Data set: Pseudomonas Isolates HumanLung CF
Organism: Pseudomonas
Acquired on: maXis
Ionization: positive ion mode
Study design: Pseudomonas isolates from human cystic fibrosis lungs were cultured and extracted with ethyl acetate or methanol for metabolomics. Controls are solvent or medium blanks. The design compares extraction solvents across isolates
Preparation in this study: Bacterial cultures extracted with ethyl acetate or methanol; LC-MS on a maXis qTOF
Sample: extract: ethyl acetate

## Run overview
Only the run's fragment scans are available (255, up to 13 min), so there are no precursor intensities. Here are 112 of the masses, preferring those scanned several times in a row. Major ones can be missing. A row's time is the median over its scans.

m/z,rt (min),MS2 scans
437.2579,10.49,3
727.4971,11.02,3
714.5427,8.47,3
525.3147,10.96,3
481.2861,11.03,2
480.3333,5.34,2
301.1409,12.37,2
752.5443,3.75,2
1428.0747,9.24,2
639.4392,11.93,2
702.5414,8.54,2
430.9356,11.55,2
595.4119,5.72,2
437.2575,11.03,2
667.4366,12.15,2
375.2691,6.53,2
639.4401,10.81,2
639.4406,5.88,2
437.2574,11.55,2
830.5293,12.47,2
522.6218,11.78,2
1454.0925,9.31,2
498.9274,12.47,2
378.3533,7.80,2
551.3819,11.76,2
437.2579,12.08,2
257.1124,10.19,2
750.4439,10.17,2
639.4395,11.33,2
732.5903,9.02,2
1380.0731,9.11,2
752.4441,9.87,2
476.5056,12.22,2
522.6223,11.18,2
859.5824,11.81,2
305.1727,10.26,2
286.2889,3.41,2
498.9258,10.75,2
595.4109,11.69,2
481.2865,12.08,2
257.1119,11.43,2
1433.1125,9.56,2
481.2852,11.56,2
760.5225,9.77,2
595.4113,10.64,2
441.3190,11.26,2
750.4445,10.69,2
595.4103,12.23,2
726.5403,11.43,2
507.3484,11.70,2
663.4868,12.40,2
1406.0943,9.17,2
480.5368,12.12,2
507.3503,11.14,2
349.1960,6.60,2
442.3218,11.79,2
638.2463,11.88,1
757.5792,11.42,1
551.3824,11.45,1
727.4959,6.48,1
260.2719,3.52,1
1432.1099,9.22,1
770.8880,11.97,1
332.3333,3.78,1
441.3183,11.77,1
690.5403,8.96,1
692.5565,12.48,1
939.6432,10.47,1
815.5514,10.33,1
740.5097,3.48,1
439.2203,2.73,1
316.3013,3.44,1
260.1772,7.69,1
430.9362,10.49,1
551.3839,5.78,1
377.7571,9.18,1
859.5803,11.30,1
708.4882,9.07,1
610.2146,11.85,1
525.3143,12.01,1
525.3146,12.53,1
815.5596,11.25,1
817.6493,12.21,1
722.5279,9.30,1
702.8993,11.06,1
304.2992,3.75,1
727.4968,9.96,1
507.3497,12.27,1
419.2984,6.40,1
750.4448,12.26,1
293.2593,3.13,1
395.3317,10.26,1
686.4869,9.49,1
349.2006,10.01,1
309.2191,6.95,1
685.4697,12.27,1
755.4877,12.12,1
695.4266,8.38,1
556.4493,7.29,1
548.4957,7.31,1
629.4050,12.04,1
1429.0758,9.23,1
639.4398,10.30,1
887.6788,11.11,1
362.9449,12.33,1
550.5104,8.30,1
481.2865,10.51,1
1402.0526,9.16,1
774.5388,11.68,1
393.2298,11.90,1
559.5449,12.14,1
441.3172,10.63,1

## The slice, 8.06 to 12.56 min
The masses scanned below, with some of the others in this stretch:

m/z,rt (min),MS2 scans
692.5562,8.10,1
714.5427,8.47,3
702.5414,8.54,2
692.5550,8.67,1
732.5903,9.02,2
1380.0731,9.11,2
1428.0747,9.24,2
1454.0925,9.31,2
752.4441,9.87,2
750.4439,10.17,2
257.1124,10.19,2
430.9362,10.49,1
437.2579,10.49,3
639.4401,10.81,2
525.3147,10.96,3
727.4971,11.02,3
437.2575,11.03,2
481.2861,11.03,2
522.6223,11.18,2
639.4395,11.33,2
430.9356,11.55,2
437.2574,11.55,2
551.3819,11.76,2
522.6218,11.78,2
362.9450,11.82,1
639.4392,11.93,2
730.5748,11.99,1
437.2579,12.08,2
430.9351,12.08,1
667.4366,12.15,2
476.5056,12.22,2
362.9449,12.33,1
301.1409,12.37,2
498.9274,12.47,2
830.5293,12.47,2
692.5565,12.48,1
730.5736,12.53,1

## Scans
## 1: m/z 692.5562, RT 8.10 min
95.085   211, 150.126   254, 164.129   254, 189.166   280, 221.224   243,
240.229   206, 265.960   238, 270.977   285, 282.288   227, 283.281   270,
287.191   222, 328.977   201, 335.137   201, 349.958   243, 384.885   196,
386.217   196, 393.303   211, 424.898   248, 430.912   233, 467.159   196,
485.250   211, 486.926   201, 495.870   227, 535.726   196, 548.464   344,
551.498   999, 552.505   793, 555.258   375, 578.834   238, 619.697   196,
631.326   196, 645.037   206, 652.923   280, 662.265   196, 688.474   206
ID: Best ion formula, uncertain: C38H79NO7P+. This scan alone may not settle the call.

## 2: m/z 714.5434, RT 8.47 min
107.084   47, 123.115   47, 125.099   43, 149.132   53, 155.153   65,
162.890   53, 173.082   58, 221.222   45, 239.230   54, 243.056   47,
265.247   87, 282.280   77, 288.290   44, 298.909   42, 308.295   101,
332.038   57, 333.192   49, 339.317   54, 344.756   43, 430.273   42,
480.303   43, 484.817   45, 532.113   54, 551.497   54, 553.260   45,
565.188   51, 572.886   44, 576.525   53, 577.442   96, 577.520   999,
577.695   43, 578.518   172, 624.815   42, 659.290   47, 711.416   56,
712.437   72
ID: A weak lead: PE 35:1, C40H78NO8P, [M+H-H2O]+.
Annotated peaks:
  m/z 149.132 C11H17+
  m/z 282.280 C18H36NO+
  m/z 288.290 C17H38NO2+
  m/z 308.295 C20H38NO+
  m/z 430.273 C22H41NO5P+
  m/z 577.520 C37H69O4+

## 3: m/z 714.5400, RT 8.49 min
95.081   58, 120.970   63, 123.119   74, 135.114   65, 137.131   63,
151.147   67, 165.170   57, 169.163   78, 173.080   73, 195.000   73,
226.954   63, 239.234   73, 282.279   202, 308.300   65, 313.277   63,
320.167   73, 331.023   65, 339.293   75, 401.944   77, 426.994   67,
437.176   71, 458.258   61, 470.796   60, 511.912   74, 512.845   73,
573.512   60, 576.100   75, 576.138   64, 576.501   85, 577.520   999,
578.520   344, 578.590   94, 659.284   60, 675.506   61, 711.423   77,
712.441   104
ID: A weak lead: PE 35:1, C40H78NO8P, [M+H-H2O]+. This scan alone may not settle the call.
Annotated peaks:
  m/z 282.279 C18H36NO+
  m/z 576.501 C36H66NO4+
  m/z 577.520 C37H69O4+
  m/z 578.590 C38H76NO2+

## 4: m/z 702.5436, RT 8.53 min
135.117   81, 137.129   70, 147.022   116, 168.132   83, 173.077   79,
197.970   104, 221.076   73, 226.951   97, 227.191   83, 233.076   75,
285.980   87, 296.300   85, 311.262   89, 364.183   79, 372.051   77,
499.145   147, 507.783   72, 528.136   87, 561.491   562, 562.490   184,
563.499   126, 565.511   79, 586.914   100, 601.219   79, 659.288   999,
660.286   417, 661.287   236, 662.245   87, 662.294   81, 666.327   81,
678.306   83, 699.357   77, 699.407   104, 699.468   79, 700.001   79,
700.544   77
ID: Best ion formula, uncertain: C39H77NO7P+. Some main peaks are unassigned, so the spectrum may be mixed.

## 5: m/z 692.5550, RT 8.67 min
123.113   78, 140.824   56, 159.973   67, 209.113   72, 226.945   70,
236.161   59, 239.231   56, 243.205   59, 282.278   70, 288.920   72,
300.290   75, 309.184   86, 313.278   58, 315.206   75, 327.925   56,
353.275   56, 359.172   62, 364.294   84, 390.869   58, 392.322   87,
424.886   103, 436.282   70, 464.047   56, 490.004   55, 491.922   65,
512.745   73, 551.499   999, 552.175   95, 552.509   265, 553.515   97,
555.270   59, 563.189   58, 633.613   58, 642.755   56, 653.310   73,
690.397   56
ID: Best ion formula, uncertain: C38H79NO7P+. This scan alone may not settle the call.

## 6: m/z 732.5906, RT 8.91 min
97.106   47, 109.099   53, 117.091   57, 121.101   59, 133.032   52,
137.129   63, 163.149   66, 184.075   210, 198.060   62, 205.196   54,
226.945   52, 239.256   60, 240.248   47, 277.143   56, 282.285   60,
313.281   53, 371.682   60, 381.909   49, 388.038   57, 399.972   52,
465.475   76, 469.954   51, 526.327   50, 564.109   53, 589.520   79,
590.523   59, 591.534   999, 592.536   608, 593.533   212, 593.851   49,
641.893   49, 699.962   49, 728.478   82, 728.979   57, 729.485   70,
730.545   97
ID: A weak lead: PC O-33:1, C41H82NO7P, [M+H]+. This scan alone may not settle the call.
Annotated peaks:
  m/z 117.091 C6H13O2+
  m/z 121.101 C9H13+
  m/z 163.149 C12H19+
  m/z 184.075 C12H10NO+
  m/z 205.196 C15H25+
  m/z 277.143 C16H21O4+
  m/z 589.520 C38H69O4+
  m/z 591.534 C38H71O4+

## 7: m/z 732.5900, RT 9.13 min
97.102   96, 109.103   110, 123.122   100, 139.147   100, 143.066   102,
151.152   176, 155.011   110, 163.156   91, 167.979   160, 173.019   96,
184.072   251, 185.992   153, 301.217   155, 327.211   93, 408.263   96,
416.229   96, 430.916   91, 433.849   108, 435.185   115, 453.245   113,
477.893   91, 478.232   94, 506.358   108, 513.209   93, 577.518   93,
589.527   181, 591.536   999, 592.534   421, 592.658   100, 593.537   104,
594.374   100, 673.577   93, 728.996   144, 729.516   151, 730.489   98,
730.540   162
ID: Best ion formula, uncertain: C41H83NO7P+.

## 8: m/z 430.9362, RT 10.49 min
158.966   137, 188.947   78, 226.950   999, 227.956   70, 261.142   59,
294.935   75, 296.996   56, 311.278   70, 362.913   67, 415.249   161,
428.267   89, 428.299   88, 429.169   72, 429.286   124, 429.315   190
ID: Likely inorganic or metal-containing ion.

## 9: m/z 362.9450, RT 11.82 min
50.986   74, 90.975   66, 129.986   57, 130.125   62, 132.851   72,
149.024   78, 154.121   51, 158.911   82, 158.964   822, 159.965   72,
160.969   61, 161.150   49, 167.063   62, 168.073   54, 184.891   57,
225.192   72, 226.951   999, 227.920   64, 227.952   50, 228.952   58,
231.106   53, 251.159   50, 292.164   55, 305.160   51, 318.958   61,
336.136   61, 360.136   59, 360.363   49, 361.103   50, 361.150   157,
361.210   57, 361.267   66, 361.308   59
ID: Likely inorganic or metal-containing ion.

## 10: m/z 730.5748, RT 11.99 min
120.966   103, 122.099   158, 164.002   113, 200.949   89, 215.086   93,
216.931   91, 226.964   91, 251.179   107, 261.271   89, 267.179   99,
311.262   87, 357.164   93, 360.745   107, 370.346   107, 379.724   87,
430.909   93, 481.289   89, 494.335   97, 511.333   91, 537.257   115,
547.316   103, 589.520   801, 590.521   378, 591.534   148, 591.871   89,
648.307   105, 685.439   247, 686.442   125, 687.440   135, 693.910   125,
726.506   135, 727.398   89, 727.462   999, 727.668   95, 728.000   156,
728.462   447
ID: Best ion formula, uncertain: C41H81NO7P+. Some main peaks are unassigned, so the spectrum may be mixed.

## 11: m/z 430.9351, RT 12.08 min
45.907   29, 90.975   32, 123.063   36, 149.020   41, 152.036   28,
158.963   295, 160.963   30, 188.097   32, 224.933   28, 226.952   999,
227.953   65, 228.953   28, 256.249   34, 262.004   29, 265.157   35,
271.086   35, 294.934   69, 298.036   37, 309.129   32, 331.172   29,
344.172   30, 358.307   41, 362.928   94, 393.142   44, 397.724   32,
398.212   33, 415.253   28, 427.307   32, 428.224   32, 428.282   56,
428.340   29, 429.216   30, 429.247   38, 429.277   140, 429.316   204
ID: Likely inorganic or metal-containing ion.

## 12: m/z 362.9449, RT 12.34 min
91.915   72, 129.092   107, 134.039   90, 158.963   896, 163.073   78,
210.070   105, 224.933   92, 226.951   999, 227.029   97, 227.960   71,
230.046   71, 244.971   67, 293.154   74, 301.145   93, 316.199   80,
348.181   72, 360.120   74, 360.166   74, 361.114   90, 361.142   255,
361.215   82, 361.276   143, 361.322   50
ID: Likely inorganic or metal-containing ion.

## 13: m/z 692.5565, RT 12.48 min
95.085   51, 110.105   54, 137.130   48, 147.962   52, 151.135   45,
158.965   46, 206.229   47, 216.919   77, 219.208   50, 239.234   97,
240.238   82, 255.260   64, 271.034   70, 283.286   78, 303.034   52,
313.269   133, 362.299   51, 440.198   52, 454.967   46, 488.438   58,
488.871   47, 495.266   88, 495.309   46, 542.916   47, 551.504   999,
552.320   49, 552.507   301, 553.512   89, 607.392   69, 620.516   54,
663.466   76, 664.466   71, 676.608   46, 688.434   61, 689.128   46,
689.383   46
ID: Best ion formula, uncertain: C38H79NO7P+.
Annotated peaks:
  m/z 95.085 C7H11+
  m/z 551.504 C35H67O4+
  m/z 620.516 C38H71NO3P+

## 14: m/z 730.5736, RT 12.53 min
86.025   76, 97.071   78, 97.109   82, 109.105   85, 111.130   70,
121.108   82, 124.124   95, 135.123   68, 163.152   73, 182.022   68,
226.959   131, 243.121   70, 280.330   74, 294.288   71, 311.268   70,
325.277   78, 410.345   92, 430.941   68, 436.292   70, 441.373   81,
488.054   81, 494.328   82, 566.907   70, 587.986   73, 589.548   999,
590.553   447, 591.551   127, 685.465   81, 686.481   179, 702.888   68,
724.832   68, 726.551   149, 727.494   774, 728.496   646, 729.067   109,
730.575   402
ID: Best ion formula, uncertain: C41H81NO7P+.

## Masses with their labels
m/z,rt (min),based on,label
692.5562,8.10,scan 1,tentatively C38H79NO7P+
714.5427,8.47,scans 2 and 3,"tentatively PE 35:1, C40H78NO8P [M+H-H2O]+"
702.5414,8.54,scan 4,tentatively C39H77NO7P+ (the spectrum may be mixed)
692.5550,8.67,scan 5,tentatively C38H79NO7P+
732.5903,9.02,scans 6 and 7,"tentatively PC O-33:1, C41H82NO7P [M+H]+"
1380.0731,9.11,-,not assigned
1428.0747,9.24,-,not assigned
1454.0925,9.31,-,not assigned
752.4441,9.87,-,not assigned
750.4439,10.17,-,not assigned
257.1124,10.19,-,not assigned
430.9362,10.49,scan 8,probably an inorganic or metal-containing ion
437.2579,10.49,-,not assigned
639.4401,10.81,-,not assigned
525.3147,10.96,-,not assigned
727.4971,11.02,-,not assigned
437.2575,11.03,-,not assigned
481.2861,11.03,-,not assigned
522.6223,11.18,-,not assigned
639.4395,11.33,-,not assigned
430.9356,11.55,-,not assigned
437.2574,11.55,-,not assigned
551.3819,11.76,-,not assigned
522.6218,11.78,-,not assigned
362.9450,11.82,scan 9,probably an inorganic or metal-containing ion
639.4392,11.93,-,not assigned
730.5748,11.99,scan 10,tentatively C41H81NO7P+ (the spectrum may be mixed)
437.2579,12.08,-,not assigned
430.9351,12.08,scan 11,probably an inorganic or metal-containing ion
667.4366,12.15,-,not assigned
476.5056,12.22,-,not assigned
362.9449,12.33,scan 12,probably an inorganic or metal-containing ion
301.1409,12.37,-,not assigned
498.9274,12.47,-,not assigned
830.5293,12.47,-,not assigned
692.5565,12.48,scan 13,tentatively C38H79NO7P+
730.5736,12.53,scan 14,tentatively C41H81NO7P+